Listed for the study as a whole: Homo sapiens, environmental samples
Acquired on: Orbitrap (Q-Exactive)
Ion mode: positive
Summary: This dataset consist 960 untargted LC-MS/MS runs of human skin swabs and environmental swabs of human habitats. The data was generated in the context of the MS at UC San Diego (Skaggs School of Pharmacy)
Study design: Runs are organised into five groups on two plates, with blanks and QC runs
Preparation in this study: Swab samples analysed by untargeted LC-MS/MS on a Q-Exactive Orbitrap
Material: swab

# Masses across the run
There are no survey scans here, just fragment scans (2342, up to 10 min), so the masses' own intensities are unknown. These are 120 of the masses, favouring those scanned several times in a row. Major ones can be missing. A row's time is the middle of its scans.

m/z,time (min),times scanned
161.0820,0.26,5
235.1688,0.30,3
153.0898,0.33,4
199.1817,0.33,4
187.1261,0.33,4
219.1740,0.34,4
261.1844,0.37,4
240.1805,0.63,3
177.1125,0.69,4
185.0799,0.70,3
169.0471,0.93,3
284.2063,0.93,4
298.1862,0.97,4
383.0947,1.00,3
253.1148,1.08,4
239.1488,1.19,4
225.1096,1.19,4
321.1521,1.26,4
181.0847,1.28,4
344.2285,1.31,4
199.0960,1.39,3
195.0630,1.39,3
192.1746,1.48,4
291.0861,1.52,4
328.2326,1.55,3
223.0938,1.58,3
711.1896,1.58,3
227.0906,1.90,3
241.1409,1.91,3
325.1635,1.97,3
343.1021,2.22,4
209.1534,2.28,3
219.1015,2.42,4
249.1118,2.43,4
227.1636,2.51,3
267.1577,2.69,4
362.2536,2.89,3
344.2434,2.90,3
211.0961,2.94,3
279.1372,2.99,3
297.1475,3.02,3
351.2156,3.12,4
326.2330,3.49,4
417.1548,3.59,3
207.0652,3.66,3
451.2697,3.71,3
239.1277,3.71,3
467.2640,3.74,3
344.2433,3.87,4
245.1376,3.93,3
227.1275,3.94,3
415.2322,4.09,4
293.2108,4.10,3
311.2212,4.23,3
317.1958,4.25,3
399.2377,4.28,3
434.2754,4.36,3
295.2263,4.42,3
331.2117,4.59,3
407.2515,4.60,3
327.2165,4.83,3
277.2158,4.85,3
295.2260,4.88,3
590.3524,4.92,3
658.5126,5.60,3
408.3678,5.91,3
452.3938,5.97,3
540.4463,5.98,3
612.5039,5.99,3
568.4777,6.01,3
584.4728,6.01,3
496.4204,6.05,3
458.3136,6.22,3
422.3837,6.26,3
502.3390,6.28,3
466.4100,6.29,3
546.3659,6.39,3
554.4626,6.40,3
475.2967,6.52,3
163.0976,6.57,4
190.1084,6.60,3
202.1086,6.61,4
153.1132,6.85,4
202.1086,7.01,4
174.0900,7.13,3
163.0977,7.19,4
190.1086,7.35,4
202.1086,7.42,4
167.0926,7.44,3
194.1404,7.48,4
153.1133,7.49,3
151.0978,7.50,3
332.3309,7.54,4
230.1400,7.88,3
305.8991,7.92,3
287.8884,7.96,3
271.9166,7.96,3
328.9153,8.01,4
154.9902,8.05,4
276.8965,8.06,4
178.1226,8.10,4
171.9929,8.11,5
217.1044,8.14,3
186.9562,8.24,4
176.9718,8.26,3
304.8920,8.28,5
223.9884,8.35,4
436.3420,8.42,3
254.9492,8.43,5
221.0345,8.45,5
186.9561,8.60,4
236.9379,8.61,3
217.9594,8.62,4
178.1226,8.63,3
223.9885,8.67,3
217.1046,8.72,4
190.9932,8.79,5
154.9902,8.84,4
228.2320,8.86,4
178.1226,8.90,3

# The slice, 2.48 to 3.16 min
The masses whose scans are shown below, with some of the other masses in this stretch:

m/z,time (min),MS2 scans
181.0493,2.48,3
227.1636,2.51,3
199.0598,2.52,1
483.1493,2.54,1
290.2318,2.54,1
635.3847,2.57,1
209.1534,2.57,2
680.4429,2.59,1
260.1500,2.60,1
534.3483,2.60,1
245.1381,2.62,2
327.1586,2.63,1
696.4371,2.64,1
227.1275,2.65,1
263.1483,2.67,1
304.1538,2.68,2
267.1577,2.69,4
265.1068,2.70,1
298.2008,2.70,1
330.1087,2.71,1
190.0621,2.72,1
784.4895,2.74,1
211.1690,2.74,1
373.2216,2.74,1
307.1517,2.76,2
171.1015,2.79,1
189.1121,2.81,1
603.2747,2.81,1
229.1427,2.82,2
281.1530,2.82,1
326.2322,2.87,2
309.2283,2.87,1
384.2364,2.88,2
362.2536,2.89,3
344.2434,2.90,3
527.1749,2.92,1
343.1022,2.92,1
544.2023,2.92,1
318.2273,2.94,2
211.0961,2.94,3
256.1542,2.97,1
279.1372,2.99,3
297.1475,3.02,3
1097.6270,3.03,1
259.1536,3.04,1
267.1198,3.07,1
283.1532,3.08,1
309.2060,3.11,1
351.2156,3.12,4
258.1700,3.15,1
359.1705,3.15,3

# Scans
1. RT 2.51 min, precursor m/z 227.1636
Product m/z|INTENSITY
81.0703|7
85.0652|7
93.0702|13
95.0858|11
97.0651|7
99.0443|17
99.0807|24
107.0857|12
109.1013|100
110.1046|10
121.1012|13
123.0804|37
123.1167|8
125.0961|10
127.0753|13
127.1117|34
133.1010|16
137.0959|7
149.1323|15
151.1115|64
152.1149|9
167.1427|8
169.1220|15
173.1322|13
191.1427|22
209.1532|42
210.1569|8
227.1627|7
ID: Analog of 7-methylidene-10-oxo-4-propan-2-ylundec-5-enoic acid (C=C(C=CC(CCC(=O)O)C(C)C)CCC(C)=O); mass difference -26.0157, -C2H2. (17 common, 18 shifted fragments) Ion C13H23O3+, neutral C13H22O3. The link is tentative.
Peak formulas, by exact mass:
- 227.1627 C13H23O3+ precursor
- 209.1532 C13H21O2+ (H2O lost)
- 191.1427 C13H19O+ (2 H2O lost)
- 173.1322 C13H17+ (3 H2O lost)
- 169.1220 C10H17O2+ (C3H6O lost)
- 167.1427 C11H19O+ (C2H4O2 lost)
- 151.1115 C10H15O+ (C3H8O2 lost)
- 149.1323 C11H17+ (C2H6O3 lost)
- 137.0959 C9H13O+ (C4H10O2 lost)
- 127.1117 C8H15O+
- 127.0753 C7H11O2+
- 123.1167 C9H15+
- 123.0804 C8H11O+
- 121.1012 C9H13+
- 109.1013 C8H13+
- 107.0857 C8H11+
- 99.0443 C5H7O2+
- 97.0651 C6H9O+
- 95.0858 C7H11+
- 93.0702 C7H9+
- 85.0652 C5H9O+
- 81.0703 C6H9+

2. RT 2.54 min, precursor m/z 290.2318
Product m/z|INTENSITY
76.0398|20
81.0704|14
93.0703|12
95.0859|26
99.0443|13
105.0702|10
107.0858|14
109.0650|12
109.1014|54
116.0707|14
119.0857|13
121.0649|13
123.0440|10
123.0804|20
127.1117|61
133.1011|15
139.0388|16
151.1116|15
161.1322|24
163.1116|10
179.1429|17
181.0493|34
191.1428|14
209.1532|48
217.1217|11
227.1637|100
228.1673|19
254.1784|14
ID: The ion is C15H32NO4+.
Peak formulas, by exact mass:
- 227.1637 C13H23O3+
- 209.1532 C13H21O2+
- 191.1428 C13H19O+
- 179.1429 C12H19O+
- 161.1322 C12H17+
- 151.1116 C10H15O+
- 127.1117 C8H15O+
- 123.0804 C8H11O+
- 123.0440 C7H7O2+
- 121.0649 C8H9O+
- 119.0857 C9H11+
- 109.1014 C8H13+
- 109.0650 C7H9O+
- 107.0858 C8H11+
- 105.0702 C8H9+
- 99.0443 C5H7O2+
- 95.0859 C7H11+
- 93.0703 C7H9+
- 81.0704 C6H9+

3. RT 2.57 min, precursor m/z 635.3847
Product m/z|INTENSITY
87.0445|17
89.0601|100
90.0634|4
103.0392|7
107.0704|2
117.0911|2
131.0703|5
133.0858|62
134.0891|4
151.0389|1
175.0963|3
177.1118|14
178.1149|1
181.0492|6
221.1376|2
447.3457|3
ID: Likely HO-PEG14-OH, OCCOCCOCCOCCOCCOCCOCCOCCOCCOCCOCCOCCOCCOCCO (C28H58O15, [M+H]+). Likely class: Organooxygen compounds.
Peak formulas, by exact mass:
- 181.0492 C9H9O4+
- 177.1118 C8H17O4+
- 131.0703 C6H11O3+
- 103.0392 C4H7O3+
- 89.0601 C4H9O2+
- 87.0445 C4H7O2+
Structure candidates for C28H58O15 [M+H]+, most likely first:
- HO-PEG14-OH, OCCOCCOCCOCCOCCOCCOCCOCCOCCOCCOCCOCCOCCOCCO 83%
- not listed 17%

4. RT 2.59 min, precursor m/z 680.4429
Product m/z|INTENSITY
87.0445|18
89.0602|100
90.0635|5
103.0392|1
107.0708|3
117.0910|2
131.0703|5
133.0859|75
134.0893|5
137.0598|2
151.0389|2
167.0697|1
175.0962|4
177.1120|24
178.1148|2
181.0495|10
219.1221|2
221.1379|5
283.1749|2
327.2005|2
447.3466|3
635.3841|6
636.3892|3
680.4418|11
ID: Ion C30H66NO15+, likely [M+NH4]+ of C30H62O15; structure open. Likely class: Organooxygen compounds.
Peak formulas, by exact mass:
- 680.4418 C30H66NO15+ precursor
- 635.3841 C28H59O15+ (C2H7N lost)
- 221.1379 C10H21O5+
- 181.0495 C9H9O4+
- 177.1120 C8H17O4+
- 131.0703 C6H11O3+
- 89.0602 C4H9O2+
- 87.0445 C4H7O2+
Structure candidates for C30H62O15 [M+NH4]+, most likely first:
- CCOCCOCCOCCOCCOCCOCCOCCOCCOCCOCCOCCOCCOCCOCCO 43%
- OCCOCCOCCOCCOCCOCCOCCCCOCCOCCOCCOCCOCCOCCOCCO 17%
- not listed 40%

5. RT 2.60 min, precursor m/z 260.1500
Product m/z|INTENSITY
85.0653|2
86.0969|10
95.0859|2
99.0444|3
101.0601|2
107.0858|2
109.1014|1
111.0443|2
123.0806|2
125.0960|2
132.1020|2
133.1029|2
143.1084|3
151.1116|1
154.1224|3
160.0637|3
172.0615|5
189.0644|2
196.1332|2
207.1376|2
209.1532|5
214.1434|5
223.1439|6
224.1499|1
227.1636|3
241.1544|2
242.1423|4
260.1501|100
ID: Ion formula probably C12H22NO5+.
Peak formulas, by exact mass:
- 260.1501 C12H22NO5+ precursor
- 214.1434 C11H20NO3+ (CH2O2 lost)
- 196.1332 C11H18NO2+ (CH2O2 + H2O lost)
- 172.0615 C7H10NO4+ (C5H12O lost)
- 154.1224 C9H16NO+
- 151.1116 C10H15O+
- 132.1020 C6H14NO2+
- 123.0806 C8H11O+
- 111.0443 C6H7O2+
- 109.1014 C8H13+
- 107.0858 C8H11+
- 101.0601 C5H9O2+
- 99.0444 C5H7O2+
- 95.0859 C7H11+
- 86.0969 C5H12N+
- 85.0653 C5H9O+

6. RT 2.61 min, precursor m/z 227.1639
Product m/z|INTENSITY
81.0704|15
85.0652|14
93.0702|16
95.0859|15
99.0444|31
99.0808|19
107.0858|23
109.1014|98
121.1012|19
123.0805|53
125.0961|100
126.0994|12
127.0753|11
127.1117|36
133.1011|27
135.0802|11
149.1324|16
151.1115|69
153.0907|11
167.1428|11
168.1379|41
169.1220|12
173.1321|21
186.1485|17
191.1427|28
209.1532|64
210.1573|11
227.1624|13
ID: The ion is C13H23O3+.
Peak formulas, by exact mass:
- 227.1624 C13H23O3+ precursor
- 209.1532 C13H21O2+ (H2O lost)
- 191.1427 C13H19O+ (2 H2O lost)
- 173.1321 C13H17+ (3 H2O lost)
- 169.1220 C10H17O2+ (C3H6O lost)
- 167.1428 C11H19O+ (C2H4O2 lost)
- 153.0907 C9H13O2+ (C4H10O lost)
- 151.1115 C10H15O+ (C3H8O2 lost)
- 149.1324 C11H17+ (C2H6O3 lost)
- 127.1117 C8H15O+
- 127.0753 C7H11O2+
- 123.0805 C8H11O+
- 121.1012 C9H13+
- 109.1014 C8H13+
- 107.0858 C8H11+
- 99.0808 C6H11O+
- 99.0444 C5H7O2+
- 95.0859 C7H11+
- 93.0702 C7H9+
- 85.0652 C5H9O+
- 81.0704 C6H9+

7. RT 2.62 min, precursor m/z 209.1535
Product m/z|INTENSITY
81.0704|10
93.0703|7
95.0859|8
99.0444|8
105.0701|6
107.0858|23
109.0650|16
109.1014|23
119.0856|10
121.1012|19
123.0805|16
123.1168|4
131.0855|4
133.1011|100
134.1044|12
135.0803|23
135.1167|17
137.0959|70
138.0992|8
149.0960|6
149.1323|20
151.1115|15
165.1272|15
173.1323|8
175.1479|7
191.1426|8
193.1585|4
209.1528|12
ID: The ion is C13H21O2+.
Peak formulas, by exact mass:
- 209.1528 C13H21O2+ precursor
- 191.1426 C13H19O+ (H2O lost)
- 173.1323 C13H17+ (2 H2O lost)
- 165.1272 C11H17O+ (C2H4O lost)
- 151.1115 C10H15O+ (C3H6O lost)
- 149.1323 C11H17+ (C2H4O2 lost)
- 149.0960 C10H13O+ (C3H8O lost)
- 137.0959 C9H13O+ (C4H8O lost)
- 135.1167 C10H15+ (C3H6O2 lost)
- 135.0803 C9H11O+ (C4H10O lost)
- 131.0855 C10H11+
- 123.0805 C8H11O+ (C5H10O lost)
- 121.1012 C9H13+ (C4H8O2 lost)
- 119.0856 C9H11+ (C4H10O2 lost)
- 109.1014 C8H13+
- 109.0650 C7H9O+
- 107.0858 C8H11+
- 105.0701 C8H9+
- 99.0444 C5H7O2+
- 95.0859 C7H11+
- 93.0703 C7H9+
- 81.0704 C6H9+

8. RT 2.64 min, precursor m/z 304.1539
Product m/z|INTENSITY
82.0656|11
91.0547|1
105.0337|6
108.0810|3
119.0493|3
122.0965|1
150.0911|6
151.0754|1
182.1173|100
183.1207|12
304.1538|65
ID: C17H21NO4, seen as [M+H]+. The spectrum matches Cocaine, COC(=O)C1C(OC(=O)c2ccccc2)CC2CCC1N2C (MSI level 2).
Peak formulas, by exact mass:
- 304.1538 C17H22NO4+ precursor
- 182.1173 C10H16NO2+
- 150.0911 C9H12NO+
- 122.0965 C8H12N+
- 119.0493 C8H7O+
- 108.0810 C7H10N+
- 105.0337 C7H5O+ benzoyl
- 91.0547 C7H7+
- 82.0656 C5H8N+

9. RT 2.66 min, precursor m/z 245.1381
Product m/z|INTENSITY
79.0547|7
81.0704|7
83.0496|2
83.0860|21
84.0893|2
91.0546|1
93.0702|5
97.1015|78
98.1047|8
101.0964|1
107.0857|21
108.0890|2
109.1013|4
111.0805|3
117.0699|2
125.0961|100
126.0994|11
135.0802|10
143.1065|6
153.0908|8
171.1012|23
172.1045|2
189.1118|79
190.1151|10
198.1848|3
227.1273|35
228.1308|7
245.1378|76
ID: The ion is C12H21O5+.
Peak formulas, by exact mass:
- 245.1378 C12H21O5+ precursor
- 227.1273 C12H19O4+ (H2O lost)
- 189.1118 C9H17O4+ (C3H4O lost)
- 171.1012 C9H15O3+ (C3H6O2 lost)
- 153.0908 C9H13O2+ (C3H8O3 lost)
- 143.1065 C8H15O2+
- 135.0802 C9H11O+
- 109.1013 C8H13+
- 107.0857 C8H11+
- 97.1015 C7H13+
- 93.0702 C7H9+
- 83.0860 C6H11+
- 81.0704 C6H9+
- 79.0547 C6H7+

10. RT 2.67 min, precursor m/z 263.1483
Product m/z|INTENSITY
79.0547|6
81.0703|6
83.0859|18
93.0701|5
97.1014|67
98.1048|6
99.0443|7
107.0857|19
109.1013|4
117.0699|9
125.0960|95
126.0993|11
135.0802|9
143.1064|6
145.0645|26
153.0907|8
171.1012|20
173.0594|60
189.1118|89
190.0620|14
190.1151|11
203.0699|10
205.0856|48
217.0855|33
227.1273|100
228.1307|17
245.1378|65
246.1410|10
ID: Likely the lipid MG 9:1;O2 (C12H22O6, [M+H]+).
Peak formulas, by exact mass:
- 245.1378 C12H21O5+ (H2O lost)
- 227.1273 C12H19O4+ (2 H2O lost)
- 189.1118 C9H17O4+ (C3H6O2 lost)
- 171.1012 C9H15O3+ (C3H8O3 lost)
- 153.0907 C9H13O2+
- 145.0645 C10H9O+
- 143.1064 C8H15O2+
- 135.0802 C9H11O+
- 117.0699 C9H9+
- 109.1013 C8H13+
- 107.0857 C8H11+
- 99.0443 C5H7O2+
- 97.1014 C7H13+
- 93.0701 C7H9+
- 83.0859 C6H11+
- 81.0703 C6H9+
- 79.0547 C6H7+

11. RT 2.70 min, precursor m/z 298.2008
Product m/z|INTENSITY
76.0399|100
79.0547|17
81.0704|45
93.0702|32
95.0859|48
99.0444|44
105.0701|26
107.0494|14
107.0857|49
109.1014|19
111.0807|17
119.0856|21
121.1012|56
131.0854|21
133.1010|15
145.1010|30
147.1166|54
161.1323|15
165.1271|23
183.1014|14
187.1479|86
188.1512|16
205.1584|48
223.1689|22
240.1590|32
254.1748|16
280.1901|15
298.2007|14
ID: Tentatively the lipid FA 14:2;O amide of glycine (C16H27NO4, [M+H]+).
Peak formulas, by exact mass:
- 298.2007 C16H28NO4+ precursor
- 280.1901 C16H26NO3+ (H2O lost)
- 254.1748 C14H24NO3+ (C2H4O lost)
- 240.1590 C13H22NO3+ (C3H6O lost)
- 223.1689 C14H23O2+ (C2H5NO2 lost)
- 205.1584 C14H21O+ (C2H7NO3 lost)
- 187.1479 C14H19+
- 183.1014 C10H15O3+
- 165.1271 C11H17O+
- 161.1323 C12H17+
- 147.1166 C11H15+
- 145.1010 C11H13+
- 131.0854 C10H11+
- 121.1012 C9H13+
- 119.0856 C9H11+
- 111.0807 C7H11O+
- 109.1014 C8H13+
- 107.0857 C8H11+
- 107.0494 C7H7O+
- 105.0701 C8H9+
- 99.0444 C5H7O2+
- 95.0859 C7H11+
- 93.0702 C7H9+
- 81.0704 C6H9+
- 79.0547 C6H7+
- 76.0399 C2H6NO2+

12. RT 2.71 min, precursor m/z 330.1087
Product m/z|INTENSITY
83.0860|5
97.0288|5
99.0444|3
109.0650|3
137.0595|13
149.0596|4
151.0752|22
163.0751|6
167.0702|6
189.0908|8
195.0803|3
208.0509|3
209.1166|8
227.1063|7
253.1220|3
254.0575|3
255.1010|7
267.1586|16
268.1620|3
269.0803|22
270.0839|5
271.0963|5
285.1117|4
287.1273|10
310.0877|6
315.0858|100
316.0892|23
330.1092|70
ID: Reads as metal adduct ion.

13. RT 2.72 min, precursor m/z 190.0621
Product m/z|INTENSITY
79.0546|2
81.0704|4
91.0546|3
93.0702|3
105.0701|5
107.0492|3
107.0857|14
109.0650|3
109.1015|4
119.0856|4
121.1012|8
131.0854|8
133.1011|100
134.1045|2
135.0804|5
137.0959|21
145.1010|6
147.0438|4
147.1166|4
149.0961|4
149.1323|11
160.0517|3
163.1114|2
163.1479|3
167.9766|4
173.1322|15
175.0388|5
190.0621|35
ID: Fragments with one fitting formula: 107.0857 C8H11+. No confident formula. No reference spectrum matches.

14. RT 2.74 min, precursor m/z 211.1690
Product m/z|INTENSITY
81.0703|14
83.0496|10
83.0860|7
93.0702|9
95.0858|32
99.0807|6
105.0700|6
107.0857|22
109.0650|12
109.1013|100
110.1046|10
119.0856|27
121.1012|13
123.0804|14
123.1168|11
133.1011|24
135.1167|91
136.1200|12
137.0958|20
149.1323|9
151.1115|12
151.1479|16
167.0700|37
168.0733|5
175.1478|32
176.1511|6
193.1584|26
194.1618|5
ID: Ion C13H23O2+, likely [M+H]+ of C13H22O2; structure open.
Peak formulas, by exact mass:
- 193.1584 C13H21O+ (H2O lost)
- 175.1478 C13H19+ (2 H2O lost)
- 151.1479 C11H19+ (C2H4O2 lost)
- 151.1115 C10H15O+ (C3H8O lost)
- 149.1323 C11H17+ (C2H6O2 lost)
- 137.0958 C9H13O+ (C4H10O lost)
- 135.1167 C10H15+ (C3H8O2 lost)
- 123.1168 C9H15+ (C4H8O2 lost)
- 123.0804 C8H11O+ (C5H12O lost)
- 121.1012 C9H13+ (C4H10O2 lost)
- 109.1013 C8H13+
- 109.0650 C7H9O+
- 107.0857 C8H11+
- 105.0700 C8H9+
- 99.0807 C6H11O+
- 95.0858 C7H11+
- 93.0702 C7H9+
- 83.0860 C6H11+
- 83.0496 C5H7O+
- 81.0703 C6H9+

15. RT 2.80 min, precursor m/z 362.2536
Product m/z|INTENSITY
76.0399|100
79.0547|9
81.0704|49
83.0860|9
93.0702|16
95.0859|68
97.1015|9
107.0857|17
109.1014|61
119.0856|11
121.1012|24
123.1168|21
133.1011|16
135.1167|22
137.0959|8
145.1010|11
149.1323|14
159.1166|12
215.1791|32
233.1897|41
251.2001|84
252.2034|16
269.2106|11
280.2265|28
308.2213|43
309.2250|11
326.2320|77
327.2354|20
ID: Ion C18H36NO6+, likely [M+H]+ of C18H35NO6; structure open. Likely class: Carboxylic acids and derivatives.
Peak formulas, by exact mass:
- 326.2320 C18H32NO4+ (2 H2O lost)
- 308.2213 C18H30NO3+ (3 H2O lost)
- 280.2265 C17H30NO2+
- 269.2106 C16H29O3+ (C2H7NO3 lost)
- 251.2001 C16H27O2+
- 233.1897 C16H25O+
- 215.1791 C16H23+
- 159.1166 C12H15+
- 149.1323 C11H17+
- 145.1010 C11H13+
- 137.0959 C9H13O+
- 135.1167 C10H15+
- 123.1168 C9H15+
- 121.1012 C9H13+
- 119.0856 C9H11+
- 109.1014 C8H13+
- 107.0857 C8H11+
- 97.1015 C7H13+
- 95.0859 C7H11+
- 93.0702 C7H9+
- 83.0860 C6H11+
- 81.0704 C6H9+
- 79.0547 C6H7+
- 76.0399 C2H6NO2+
Structure candidates for C18H35NO6 [M+H]+, most likely first:
- O=C(O)CNC(=O)CCCCCCCC(O)C(O)CCCCCCO (in silico) 16%
- not listed 84%

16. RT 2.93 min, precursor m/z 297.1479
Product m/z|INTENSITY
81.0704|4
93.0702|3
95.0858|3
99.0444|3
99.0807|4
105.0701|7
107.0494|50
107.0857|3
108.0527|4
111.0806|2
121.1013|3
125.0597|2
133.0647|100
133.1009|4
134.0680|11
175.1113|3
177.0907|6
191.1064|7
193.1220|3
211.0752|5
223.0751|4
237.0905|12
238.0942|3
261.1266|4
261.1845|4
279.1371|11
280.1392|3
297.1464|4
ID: The ion is C19H21O3+.
Peak formulas, by exact mass:
- 297.1464 C19H21O3+ precursor
- 237.0905 C16H13O2+ (C3H8O lost)
- 223.0751 C15H11O2+ (C4H10O lost)
- 211.0752 C14H11O2+ (C5H10O lost)
- 191.1064 C12H15O2+
- 177.0907 C11H13O2+
- 133.0647 C9H9O+
- 107.0494 C7H7O+
- 105.0701 C8H9+

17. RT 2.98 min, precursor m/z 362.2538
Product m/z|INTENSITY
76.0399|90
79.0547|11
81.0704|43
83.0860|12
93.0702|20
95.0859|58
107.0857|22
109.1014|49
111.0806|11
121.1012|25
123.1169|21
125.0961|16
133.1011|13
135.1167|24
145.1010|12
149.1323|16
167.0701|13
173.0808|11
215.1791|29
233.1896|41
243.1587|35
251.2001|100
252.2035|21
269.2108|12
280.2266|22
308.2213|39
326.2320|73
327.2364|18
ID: Ion C18H36NO6+, likely [M+H]+ of C18H35NO6; structure open. Likely class: Carboxylic acids and derivatives.
Peak formulas, by exact mass:
- 326.2320 C18H32NO4+ (2 H2O lost)
- 308.2213 C18H30NO3+ (3 H2O lost)
- 280.2266 C17H30NO2+
- 269.2108 C16H29O3+ (C2H7NO3 lost)
- 251.2001 C16H27O2+
- 243.1587 C13H23O4+
- 233.1896 C16H25O+
- 215.1791 C16H23+
- 173.0808 C8H13O4+
- 167.0701 C9H11O3+
- 149.1323 C11H17+
- 145.1010 C11H13+
- 135.1167 C10H15+
- 123.1169 C9H15+
- 121.1012 C9H13+
- 111.0806 C7H11O+
- 109.1014 C8H13+
- 107.0857 C8H11+
- 95.0859 C7H11+
- 93.0702 C7H9+
- 83.0860 C6H11+
- 81.0704 C6H9+
- 79.0547 C6H7+
- 76.0399 C2H6NO2+
Structure candidates for C18H35NO6 [M+H]+, most likely first:
- O=C(O)CNC(=O)CCCCCCCC(O)C(O)CCCCCCO (in silico) 16%
- not listed 84%

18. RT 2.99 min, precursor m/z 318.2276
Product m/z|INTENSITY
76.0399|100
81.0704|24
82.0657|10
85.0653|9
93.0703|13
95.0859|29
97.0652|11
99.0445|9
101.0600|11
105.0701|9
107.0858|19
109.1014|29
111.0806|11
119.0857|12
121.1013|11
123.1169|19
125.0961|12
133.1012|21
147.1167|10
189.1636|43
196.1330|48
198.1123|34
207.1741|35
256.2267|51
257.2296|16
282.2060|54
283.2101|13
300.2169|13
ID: Ion C16H32NO5+, likely [M+H]+ of C16H31NO5; structure open. Likely class: Carboxylic acids and derivatives.
Peak formulas, by exact mass:
- 300.2169 C16H30NO4+ (H2O lost)
- 282.2060 C16H28NO3+ (2 H2O lost)
- 256.2267 C15H30NO2+ (CH2O3 lost)
- 207.1741 C14H23O+
- 189.1636 C14H21+
- 147.1167 C11H15+
- 123.1169 C9H15+
- 121.1013 C9H13+
- 119.0857 C9H11+
- 111.0806 C7H11O+
- 109.1014 C8H13+
- 107.0858 C8H11+
- 105.0701 C8H9+
- 101.0600 C5H9O2+
- 99.0445 C5H7O2+
- 97.0652 C6H9O+
- 95.0859 C7H11+
- 93.0703 C7H9+
- 85.0653 C5H9O+
- 82.0657 C5H8N+
- 81.0704 C6H9+
- 76.0399 C2H6NO2+

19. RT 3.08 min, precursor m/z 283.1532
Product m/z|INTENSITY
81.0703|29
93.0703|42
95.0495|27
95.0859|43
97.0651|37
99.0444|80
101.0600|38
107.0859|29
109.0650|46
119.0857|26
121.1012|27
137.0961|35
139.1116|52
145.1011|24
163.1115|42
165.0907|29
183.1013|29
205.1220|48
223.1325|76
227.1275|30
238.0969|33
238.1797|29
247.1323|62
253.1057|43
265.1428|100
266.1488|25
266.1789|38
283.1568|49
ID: Ion C15H23O5+, likely [M+H]+ of C15H22O5; structure open.
Peak formulas, by exact mass:
- 283.1568 C15H23O5+ precursor
- 265.1428 C15H21O4+ (H2O lost)
- 247.1323 C15H19O3+ (2 H2O lost)
- 227.1275 C12H19O4+ (C3H4O lost)
- 223.1325 C13H19O3+ (C2H4O2 lost)
- 205.1220 C13H17O2+ (C2H6O3 lost)
- 183.1013 C10H15O3+
- 165.0907 C10H13O2+
- 163.1115 C11H15O+
- 145.1011 C11H13+
- 139.1116 C9H15O+
- 137.0961 C9H13O+
- 121.1012 C9H13+
- 119.0857 C9H11+
- 109.0650 C7H9O+
- 107.0859 C8H11+
- 101.0600 C5H9O2+
- 99.0444 C5H7O2+
- 97.0651 C6H9O+
- 95.0859 C7H11+
- 95.0495 C6H7O+
- 93.0703 C7H9+
- 81.0703 C6H9+
Structure candidates for C15H22O5 [M+H]+, most likely first:
- 2,5,8,11,14-Pentadecanepentone, CC(=O)CCC(=O)CCC(=O)CCC(=O)CCC(C)=O 7%
- CC1CCC2C(C)(C=O)OC3OC4(C)CCC1C32OO4 5%
- artemisinin, CC1CCC2C(C)C(=O)OC3OC4(C)CCC1C32OO4 5%
- not listed 83%

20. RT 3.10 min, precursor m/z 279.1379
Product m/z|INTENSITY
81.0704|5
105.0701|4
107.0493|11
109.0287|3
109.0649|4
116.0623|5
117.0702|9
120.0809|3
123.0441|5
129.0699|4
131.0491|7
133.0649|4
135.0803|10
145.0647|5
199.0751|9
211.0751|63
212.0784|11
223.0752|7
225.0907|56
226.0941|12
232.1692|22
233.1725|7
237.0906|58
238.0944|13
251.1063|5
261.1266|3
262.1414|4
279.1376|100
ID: The ion is C19H19O2+.
Peak formulas, by exact mass:
- 279.1376 C19H19O2+ precursor
- 251.1063 C17H15O2+ (C2H4 lost)
- 237.0906 C16H13O2+ (C3H6 lost)
- 225.0907 C15H13O2+ (C4H6 lost)
- 223.0752 C15H11O2+ (C4H8 lost)
- 211.0751 C14H11O2+ (C5H8 lost)
- 199.0751 C13H11O2+ (C6H8 lost)
- 145.0647 C10H9O+
- 135.0803 C9H11O+
- 133.0649 C9H9O+
- 131.0491 C9H7O+
- 129.0699 C10H9+
- 123.0441 C7H7O2+
- 117.0702 C9H9+
- 109.0649 C7H9O+
- 109.0287 C6H5O2+
- 107.0493 C7H7O+
- 105.0701 C8H9+
- 81.0704 C6H9+

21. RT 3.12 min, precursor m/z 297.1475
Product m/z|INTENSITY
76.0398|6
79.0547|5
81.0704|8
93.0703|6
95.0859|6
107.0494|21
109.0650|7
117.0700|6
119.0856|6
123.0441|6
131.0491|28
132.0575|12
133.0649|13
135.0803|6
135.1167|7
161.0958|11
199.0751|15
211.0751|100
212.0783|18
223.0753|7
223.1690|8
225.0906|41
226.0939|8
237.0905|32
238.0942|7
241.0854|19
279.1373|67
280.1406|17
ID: Ion C19H21O3+, likely [M+H]+ of C19H20O3; structure open.
Peak formulas, by exact mass:
- 279.1373 C19H19O2+ (H2O lost)
- 241.0854 C15H13O3+ (C4H8 lost)
- 237.0905 C16H13O2+ (C3H8O lost)
- 225.0906 C15H13O2+ (C4H8O lost)
- 223.0753 C15H11O2+ (C4H10O lost)
- 211.0751 C14H11O2+ (C5H10O lost)
- 199.0751 C13H11O2+ (C6H10O lost)
- 161.0958 C11H13O+
- 135.1167 C10H15+
- 135.0803 C9H11O+
- 133.0649 C9H9O+
- 132.0575 C9H8O+•
- 131.0491 C9H7O+
- 123.0441 C7H7O2+
- 119.0856 C9H11+
- 117.0700 C9H9+
- 109.0650 C7H9O+
- 107.0494 C7H7O+
- 95.0859 C7H11+
- 93.0703 C7H9+
- 81.0704 C6H9+
- 79.0547 C6H7+
Structure candidates for C19H20O3 [M+H]+, most likely first:
- Acerogenin L, O=C1CCCCc2ccc(cc2)Oc2cc(ccc2O)CC1 6%
- Oc1ccc2cc1Oc1ccc(cc1)CCC(O)CCC=C2 (in silico) 4%
- not listed 90%

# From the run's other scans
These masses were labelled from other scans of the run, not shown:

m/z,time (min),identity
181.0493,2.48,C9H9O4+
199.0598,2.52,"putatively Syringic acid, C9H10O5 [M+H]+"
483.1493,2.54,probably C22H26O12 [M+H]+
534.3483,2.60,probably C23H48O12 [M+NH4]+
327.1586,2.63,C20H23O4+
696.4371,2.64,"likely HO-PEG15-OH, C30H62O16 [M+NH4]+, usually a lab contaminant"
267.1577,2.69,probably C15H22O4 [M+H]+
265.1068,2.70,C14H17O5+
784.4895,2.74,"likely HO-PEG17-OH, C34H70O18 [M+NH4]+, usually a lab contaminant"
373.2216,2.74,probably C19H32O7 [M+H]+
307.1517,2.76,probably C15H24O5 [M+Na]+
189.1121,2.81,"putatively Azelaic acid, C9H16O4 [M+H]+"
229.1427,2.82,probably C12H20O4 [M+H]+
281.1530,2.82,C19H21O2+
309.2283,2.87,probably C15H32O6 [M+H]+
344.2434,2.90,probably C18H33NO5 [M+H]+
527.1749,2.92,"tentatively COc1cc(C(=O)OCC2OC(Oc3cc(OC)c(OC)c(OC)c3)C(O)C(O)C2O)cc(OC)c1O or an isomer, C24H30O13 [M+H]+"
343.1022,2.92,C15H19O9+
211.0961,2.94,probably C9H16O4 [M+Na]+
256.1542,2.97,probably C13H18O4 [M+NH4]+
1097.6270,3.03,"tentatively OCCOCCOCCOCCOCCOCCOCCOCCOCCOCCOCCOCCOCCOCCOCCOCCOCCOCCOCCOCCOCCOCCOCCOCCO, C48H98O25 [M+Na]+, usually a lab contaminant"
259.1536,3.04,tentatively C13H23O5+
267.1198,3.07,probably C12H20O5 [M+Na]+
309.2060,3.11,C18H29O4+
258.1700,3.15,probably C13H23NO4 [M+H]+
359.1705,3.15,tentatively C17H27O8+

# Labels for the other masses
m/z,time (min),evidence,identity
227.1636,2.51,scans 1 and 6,C13H23O3+
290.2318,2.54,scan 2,C15H32NO4+
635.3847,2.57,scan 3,"likely HO-PEG14-OH, C28H58O15 [M+H]+, usually a lab contaminant"
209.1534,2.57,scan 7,C13H21O2+
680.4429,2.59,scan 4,"probably C30H62O15 [M+NH4]+, in a PEG-type series, so probably a contaminant"
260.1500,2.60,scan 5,tentatively C12H22NO5+
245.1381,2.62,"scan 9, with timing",probably [M+H-H2O]+ of the molecule that gives 263.1483 (likely MG 9:1;O2)
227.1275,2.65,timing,probably [M+H-2H2O]+ of the molecule that gives 263.1483 (likely MG 9:1;O2)
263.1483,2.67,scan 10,"likely MG 9:1;O2, C12H22O6 [M+H]+"
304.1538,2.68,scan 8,"putatively Cocaine, C17H21NO4 [M+H]+"
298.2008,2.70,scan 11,"tentatively FA 14:2;O amide of glycine, C16H27NO4 [M+H]+"
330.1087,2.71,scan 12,probably a metal adduct ion
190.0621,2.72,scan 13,unassigned
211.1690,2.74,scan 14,probably C13H22O2 [M+H]+
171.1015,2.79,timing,probably [M+H-H2O]+ of the molecule that gives 189.1121 (putatively Azelaic acid)
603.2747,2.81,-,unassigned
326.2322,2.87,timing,probably [M+H-2H2O]+ of the molecule that gives 362.2536 (C18H35NO6)
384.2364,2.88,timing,probably [M+Na]+ of the molecule that gives 362.2536 (C18H35NO6)
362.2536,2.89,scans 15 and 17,probably C18H35NO6 [M+H]+
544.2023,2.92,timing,probably [M+NH4]+ of the molecule that gives 527.1749 (C24H30O13)
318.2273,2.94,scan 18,probably C16H31NO5 [M+H]+
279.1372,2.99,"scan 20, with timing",probably [M+H-H2O]+ of the molecule that gives 297.1475 (C19H20O3)
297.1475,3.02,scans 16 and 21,probably C19H20O3 [M+H]+
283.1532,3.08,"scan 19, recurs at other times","probably C15H22O5 [M+H]+ (perhaps background, or a peak's tail)"
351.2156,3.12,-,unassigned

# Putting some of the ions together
- At 2.67 min, 3 masses probably come from one molecule, likely MG 9:1;O2 (C12H22O6): 263.1483 [M+H]+, 245.1381 [M+H-H2O]+ and 227.1275 [M+H-2H2O]+.
- At 2.81 min, 2 masses probably come from one molecule, putatively Azelaic acid (C9H16O4): 189.1121 [M+H]+ and 171.1015 [M+H-H2O]+.
- At 2.89 min, 3 masses probably come from one molecule, C18H35NO6: 362.2536 [M+H]+, 384.2364 [M+Na]+ and 326.2322 [M+H-2H2O]+.
- At 2.92 min, 2 masses probably come from one molecule, tentatively COc1cc(C(=O)OCC2OC(Oc3cc(OC)c(OC)c(OC)c3)C(O)C(O)C2O)cc(OC)c1O or an isomer (C24H30O13): 527.1749 [M+H]+ and 544.2023 [M+NH4]+.
- At 3.02 min, 2 masses probably come from one molecule, C19H20O3: 297.1475 [M+H]+ and 279.1372 [M+H-H2O]+.